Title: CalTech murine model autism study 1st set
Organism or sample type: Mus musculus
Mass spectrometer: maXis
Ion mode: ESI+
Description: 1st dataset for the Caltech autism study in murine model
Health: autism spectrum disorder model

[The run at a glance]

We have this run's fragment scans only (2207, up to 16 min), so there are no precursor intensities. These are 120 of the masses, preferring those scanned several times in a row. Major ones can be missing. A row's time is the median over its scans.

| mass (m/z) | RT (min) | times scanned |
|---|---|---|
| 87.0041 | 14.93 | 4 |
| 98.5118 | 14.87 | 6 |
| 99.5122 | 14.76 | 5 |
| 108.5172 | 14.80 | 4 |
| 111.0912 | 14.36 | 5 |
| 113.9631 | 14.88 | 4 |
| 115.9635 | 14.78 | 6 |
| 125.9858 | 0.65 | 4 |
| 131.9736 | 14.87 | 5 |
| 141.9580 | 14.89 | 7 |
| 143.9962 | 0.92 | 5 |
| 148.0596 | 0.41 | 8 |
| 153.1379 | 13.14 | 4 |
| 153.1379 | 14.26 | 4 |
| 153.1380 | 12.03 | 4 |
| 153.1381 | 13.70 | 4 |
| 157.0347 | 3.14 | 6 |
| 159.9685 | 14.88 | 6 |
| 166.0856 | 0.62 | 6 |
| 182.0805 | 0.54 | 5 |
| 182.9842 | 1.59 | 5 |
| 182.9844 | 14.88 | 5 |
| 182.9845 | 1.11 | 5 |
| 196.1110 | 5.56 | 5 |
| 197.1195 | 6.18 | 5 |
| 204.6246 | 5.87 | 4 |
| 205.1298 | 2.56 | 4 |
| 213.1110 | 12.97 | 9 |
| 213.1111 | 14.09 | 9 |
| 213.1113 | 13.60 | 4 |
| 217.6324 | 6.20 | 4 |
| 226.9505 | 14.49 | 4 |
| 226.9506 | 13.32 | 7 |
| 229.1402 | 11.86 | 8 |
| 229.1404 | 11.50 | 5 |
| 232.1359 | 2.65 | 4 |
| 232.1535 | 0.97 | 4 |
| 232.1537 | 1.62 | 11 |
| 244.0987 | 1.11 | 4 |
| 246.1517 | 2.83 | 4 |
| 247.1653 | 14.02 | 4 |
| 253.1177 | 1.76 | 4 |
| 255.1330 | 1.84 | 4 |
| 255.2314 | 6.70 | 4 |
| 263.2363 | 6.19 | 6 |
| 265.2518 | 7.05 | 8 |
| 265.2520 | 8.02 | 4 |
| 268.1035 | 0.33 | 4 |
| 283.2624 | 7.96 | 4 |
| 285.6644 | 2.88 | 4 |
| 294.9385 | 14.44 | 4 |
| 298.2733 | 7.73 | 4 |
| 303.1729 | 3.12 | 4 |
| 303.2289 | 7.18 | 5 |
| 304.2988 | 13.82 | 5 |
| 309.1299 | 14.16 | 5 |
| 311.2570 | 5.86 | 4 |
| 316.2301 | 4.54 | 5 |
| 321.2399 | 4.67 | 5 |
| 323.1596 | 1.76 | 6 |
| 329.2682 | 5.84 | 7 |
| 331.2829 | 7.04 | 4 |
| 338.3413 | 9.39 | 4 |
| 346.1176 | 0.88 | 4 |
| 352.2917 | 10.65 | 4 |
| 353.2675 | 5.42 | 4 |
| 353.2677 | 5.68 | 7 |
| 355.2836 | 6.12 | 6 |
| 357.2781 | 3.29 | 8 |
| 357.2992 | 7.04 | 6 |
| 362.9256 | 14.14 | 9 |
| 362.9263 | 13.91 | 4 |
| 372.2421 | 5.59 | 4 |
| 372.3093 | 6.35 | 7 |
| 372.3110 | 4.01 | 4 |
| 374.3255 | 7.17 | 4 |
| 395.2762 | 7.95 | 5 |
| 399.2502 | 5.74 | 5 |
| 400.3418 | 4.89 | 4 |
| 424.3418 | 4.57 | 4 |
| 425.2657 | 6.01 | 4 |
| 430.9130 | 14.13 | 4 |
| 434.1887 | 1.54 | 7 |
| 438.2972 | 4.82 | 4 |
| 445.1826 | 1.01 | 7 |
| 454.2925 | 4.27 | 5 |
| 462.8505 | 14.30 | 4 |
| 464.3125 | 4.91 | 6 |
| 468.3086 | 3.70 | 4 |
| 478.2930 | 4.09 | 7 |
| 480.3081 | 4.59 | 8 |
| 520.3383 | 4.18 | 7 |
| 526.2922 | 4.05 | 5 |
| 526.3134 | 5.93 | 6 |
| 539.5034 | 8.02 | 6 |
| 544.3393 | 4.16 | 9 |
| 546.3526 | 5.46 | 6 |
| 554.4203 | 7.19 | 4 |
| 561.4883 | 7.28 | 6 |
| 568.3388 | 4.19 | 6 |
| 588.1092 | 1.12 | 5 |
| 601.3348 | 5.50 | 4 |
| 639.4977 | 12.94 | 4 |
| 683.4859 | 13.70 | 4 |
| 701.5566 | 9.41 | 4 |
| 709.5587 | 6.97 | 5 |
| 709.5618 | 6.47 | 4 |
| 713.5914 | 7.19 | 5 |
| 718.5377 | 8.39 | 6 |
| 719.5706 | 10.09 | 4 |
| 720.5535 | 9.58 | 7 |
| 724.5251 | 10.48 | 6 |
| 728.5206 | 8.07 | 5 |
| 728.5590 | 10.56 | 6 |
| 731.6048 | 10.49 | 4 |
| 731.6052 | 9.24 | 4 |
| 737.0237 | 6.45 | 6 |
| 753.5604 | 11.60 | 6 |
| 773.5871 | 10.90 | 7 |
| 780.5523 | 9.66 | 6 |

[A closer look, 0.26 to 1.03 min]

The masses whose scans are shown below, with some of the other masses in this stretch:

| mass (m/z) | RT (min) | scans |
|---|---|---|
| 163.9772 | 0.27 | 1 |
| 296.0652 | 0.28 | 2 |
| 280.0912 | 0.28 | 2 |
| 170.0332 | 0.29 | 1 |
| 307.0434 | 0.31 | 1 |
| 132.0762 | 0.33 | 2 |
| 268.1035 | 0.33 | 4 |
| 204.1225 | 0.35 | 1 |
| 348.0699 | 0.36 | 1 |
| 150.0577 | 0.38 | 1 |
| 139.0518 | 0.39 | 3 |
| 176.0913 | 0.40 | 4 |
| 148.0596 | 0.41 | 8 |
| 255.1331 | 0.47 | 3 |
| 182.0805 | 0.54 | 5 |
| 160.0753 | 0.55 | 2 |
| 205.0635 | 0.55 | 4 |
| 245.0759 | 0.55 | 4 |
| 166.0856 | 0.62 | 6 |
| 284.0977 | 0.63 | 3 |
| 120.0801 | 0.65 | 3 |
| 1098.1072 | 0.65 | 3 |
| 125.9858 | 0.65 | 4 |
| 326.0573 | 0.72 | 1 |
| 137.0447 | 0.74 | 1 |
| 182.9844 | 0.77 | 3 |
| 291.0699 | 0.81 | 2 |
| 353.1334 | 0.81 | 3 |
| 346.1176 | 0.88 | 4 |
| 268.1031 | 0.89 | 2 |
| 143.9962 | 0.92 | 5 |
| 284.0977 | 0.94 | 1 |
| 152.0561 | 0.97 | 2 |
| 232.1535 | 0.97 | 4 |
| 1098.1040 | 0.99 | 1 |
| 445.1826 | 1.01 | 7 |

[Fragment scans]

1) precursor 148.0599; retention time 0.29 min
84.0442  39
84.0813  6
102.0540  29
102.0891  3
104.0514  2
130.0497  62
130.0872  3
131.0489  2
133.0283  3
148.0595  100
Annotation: Composition C5H10NO4+; not identified further. Estimated probability 1.00. Likely class: Carboxylic acids and derivatives.
Assigned peaks: m/z 148.0595 C5H10NO4+ (precursor); m/z 130.0497 C5H8NO3+ loss of H2O; m/z 102.0540 C4H8NO2+ loss of CH2O2; m/z 84.0442 C4H6NO+ loss of CH2O2 + H2O

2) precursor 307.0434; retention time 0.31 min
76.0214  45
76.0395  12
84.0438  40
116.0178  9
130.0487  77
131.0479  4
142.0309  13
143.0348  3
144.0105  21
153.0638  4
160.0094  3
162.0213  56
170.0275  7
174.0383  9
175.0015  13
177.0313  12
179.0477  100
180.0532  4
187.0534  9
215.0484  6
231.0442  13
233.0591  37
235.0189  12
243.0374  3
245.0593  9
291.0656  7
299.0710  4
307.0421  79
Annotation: Neutral losses: C5H8O4 to 175.0015. By mass alone: 130.0487 C5H8NO3+, 84.0438 C4H6NO+, 76.0395 C2H6NO2+.

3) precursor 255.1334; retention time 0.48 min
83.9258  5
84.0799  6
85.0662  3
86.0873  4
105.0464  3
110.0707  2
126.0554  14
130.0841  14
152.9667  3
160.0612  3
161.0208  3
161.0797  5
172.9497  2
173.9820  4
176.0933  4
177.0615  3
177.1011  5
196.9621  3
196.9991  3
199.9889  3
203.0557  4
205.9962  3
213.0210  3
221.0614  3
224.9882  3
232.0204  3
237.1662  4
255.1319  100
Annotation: Tentative composition C12H19N2O4+.

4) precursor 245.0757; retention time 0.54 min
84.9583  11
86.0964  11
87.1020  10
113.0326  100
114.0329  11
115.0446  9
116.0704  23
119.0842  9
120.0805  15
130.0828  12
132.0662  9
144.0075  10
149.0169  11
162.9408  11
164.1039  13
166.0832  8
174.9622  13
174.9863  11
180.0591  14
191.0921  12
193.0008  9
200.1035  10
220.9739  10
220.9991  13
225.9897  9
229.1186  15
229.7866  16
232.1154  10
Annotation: Tentative composition C9H13N2O6+.

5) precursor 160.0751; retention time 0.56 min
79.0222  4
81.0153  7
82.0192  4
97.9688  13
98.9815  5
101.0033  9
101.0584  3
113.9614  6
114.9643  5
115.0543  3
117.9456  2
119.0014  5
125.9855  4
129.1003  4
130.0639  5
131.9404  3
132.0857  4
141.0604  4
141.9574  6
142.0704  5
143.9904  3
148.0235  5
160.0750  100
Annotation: Composition C10H10NO+; not identified further. A better scan would help confirm this.

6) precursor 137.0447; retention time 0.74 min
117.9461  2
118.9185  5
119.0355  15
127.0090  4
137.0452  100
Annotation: Tentative composition C5H5N4O+. Estimated probability 0.54.
Assigned peaks: m/z 137.0452 C5H5N4O+ (precursor); m/z 119.0355 C5H3N4+ loss of H2O
Structure candidates for C5H4N4O [M+H]+, most likely first: Allopurinol, Oc1ncnc2n[nH]cc12, p=0.30; none of these, p=0.70

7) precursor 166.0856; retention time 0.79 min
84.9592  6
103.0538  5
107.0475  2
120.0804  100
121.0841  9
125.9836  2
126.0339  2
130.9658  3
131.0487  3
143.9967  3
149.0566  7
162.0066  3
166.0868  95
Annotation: Phenylalanine, C9H11NO2, [M+H]+, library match (level 2). SMILES NC(Cc1ccccc1)C(=O)O Isomers are not excluded. (Organic acids and derivatives > Carboxylic acids and derivatives).
Assigned peaks: m/z 166.0868 C9H12NO2+ (precursor); m/z 131.0487 C9H7O+ loss of H2O + NH3; m/z 120.0804 C8H10N+ loss of CH2O2; m/z 103.0538 C8H7+ loss of CH5NO2

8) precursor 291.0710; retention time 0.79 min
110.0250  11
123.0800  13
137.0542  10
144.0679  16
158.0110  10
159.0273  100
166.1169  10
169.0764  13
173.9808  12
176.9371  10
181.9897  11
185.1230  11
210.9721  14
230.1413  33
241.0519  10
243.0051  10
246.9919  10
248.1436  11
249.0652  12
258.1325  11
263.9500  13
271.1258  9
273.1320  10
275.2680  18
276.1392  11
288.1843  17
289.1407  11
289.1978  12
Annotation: Tentative composition C10H12N4NaO5+. Another ion of the same compound would help confirm this. Some main peaks are unassigned, so the spectrum may be mixed.

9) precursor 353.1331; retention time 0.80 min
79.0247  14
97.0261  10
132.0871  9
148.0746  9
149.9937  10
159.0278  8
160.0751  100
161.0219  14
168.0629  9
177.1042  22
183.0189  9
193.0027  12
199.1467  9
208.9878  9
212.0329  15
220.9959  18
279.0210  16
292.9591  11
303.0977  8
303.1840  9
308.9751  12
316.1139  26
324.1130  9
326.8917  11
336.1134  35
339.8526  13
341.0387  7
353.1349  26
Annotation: C16H21N2O7+; most likely C16H20N2O7 as [M+H]+. No structure assigned.

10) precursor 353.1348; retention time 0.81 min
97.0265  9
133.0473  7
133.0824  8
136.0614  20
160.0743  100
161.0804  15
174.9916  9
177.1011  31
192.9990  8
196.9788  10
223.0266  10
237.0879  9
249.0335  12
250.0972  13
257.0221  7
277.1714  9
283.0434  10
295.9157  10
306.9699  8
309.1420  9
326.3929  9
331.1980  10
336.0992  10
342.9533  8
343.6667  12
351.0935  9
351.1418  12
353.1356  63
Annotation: C16H21N2O7+; most likely C16H20N2O7 as [M+H]+. No structure assigned. A better scan would help confirm this. Estimated probability 0.74.
Assigned peaks: m/z 353.1356 C16H21N2O7+ (precursor); m/z 309.1420 C15H21N2O5+ loss of CO2; m/z 177.1011 C10H13N2O+ loss of C6H8O6; m/z 160.0743 C10H10NO+ loss of C6H11NO6; m/z 136.0614 C7H8N2O+•

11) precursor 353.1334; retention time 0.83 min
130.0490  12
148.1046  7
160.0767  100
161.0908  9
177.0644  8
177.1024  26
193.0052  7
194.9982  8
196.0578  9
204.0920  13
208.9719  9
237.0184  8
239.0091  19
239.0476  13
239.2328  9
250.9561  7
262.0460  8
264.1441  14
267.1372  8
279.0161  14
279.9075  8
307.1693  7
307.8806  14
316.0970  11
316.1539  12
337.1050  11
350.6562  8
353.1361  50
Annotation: Tentative composition C16H21N2O7+. A better scan would help confirm this.

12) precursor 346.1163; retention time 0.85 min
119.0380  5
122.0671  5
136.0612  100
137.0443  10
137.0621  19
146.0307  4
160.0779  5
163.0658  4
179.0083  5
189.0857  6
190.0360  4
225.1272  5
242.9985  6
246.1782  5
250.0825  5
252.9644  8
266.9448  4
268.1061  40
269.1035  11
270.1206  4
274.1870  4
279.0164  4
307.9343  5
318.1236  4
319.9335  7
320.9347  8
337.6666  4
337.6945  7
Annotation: Tentative composition C12H20N5O5S+. Estimated probability 0.65.
Assigned peaks: m/z 250.0825 C11H12N3O4+; m/z 189.0857 C7H13N2O4+ loss of C5H7N3OS; m/z 160.0779 C7H14NOS+ loss of C5H6N4O4; m/z 136.0612 C5H6N5+
Structure candidates for C12H19N5O5S [M+H]+, most likely first: CS(C)(=O)(O)CC1OC(n2cnc3c(N)ncnc32)C(O)C1O, p=0.38; none of these, p=0.62

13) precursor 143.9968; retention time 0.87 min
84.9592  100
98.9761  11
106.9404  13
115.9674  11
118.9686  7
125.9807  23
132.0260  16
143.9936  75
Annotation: Reads as inorganic or metal-containing ion. A better scan would help confirm this. Estimated probability 0.70.

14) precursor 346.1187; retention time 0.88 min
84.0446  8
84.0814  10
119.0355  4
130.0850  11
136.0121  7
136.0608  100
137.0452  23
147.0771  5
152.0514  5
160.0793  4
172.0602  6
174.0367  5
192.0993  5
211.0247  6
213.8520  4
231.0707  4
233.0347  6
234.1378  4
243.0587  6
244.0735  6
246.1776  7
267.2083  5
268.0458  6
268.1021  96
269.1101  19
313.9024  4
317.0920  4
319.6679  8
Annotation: By mass alone: 84.0814 C5H10N+, 84.0446 C4H6NO+.

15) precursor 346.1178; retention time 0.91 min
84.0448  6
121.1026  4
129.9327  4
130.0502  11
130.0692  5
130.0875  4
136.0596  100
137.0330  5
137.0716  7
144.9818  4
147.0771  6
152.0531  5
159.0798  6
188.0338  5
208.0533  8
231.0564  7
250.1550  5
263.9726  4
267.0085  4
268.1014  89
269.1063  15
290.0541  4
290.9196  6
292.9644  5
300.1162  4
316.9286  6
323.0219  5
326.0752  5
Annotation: By mass alone: 130.0502 C5H8NO3+, 84.0448 C4H6NO+.

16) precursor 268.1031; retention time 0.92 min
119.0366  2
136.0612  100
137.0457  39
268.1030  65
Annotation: [M+H]+ of C10H13N5O4, probably Adenosine, Nc1ncnc2c1ncn2C1OC(CO)C(O)C1O. Estimated probability 0.84. Likely class: Purine nucleosides.
Assigned peaks: m/z 268.1030 C10H14N5O4+ (precursor); m/z 137.0457 C5H5N4O+ loss of C5H9NO3; m/z 136.0612 C5H6N5+ protonated adenine
Structure candidates for C10H13N5O4 [M+H]+, most likely first: Adenosine, Nc1ncnc2c1ncn2C1OC(CO)C(O)C1O, p=0.84; none of these, p=0.16

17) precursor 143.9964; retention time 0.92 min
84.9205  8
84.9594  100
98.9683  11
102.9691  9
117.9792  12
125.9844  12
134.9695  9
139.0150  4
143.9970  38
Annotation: Likely calcium adduct ion: CaC3H6NO3+. A better scan would help confirm this. Estimated probability 0.76.

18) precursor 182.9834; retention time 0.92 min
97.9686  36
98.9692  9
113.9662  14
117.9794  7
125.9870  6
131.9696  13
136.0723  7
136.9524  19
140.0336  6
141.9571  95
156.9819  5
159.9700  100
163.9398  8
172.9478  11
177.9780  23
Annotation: Reads as inorganic or metal-containing ion. Estimated probability 0.80.

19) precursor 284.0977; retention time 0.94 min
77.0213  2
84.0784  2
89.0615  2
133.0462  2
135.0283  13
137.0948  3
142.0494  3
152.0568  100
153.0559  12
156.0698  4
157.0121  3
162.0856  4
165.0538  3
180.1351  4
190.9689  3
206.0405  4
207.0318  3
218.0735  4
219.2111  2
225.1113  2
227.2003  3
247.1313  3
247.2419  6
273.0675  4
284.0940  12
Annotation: Tentatively Guanosine, Nc1nc2c(ncn2C2OC(CO)C(O)C2O)c(=O)[nH]1 or a related isomer (C10H13N5O5, [M+H]+). Estimated probability 0.59. Likely class: Purine nucleosides.
Assigned peaks: m/z 152.0568 C5H6N5O+ loss of C5H8O4; m/z 135.0283 C4H7O5+ loss of C6H7N5
Structure candidates for C10H13N5O5 [M+H]+, most likely first: Guanosine, Nc1nc2c(ncn2C2OC(CO)C(O)C2O)c(=O)[nH]1, p=0.13; Crotonoside, Nc1nc(O)nc2c1ncn2C1OC(CO)C(O)C1O, p=0.05; none of these, p=0.82

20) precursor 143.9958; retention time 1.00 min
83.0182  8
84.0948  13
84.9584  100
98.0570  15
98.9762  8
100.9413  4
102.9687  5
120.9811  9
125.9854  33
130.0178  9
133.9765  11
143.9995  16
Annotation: Reads as inorganic or metal-containing ion. Estimated probability 0.80.

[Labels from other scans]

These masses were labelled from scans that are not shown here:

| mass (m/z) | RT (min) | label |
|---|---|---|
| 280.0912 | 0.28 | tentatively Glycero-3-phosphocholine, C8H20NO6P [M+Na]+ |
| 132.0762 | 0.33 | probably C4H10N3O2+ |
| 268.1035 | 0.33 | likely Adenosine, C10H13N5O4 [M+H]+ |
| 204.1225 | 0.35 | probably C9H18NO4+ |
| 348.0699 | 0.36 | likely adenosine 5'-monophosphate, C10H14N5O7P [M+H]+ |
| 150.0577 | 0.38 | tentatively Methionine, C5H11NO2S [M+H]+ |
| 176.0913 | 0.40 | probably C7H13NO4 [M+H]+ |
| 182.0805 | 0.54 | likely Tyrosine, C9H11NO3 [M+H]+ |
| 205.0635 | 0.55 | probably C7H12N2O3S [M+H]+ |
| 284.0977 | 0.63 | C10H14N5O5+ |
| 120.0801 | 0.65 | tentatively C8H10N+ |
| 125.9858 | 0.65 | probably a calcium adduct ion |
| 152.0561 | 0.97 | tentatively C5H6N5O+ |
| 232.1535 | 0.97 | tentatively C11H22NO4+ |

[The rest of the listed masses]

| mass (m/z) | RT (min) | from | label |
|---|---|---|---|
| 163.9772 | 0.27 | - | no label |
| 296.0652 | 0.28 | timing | probably [M+K]+ of the molecule that gives 280.0912 (tentatively Glycero-3-phosphocholine) |
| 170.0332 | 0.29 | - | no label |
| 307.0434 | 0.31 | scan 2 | no label |
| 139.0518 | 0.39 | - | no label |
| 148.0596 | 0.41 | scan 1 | C5H10NO4+ |
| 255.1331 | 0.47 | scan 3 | tentatively C12H19N2O4+ |
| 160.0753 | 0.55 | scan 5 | probably C10H10NO+ |
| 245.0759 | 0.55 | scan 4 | tentatively C9H13N2O6+ |
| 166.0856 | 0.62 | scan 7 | putatively Phenylalanine, C9H11NO2 [M+H]+ |
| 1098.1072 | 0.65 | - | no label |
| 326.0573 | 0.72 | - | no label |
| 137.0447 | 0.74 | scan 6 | tentatively C5H5N4O+ |
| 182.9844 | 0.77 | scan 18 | probably an inorganic or metal-containing ion |
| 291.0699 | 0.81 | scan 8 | tentatively C10H12N4NaO5+ (the spectrum may be mixed) |
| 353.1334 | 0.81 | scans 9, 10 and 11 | probably C16H20N2O7 [M+H]+ |
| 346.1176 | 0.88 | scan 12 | tentatively C12H20N5O5S+ |
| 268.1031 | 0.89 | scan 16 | likely Adenosine, C10H13N5O4 [M+H]+ |
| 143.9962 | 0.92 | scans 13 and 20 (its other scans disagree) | probably an inorganic or metal-containing ion |
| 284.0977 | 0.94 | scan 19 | tentatively Guanosine or an isomer, C10H13N5O5 [M+H]+ |
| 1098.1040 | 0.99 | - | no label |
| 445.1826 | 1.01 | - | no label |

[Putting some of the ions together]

- At 0.28 min, 2 masses probably come from one molecule, tentatively Glycero-3-phosphocholine (C8H20NO6P): 280.0912 [M+Na]+ and 296.0652 [M+K]+.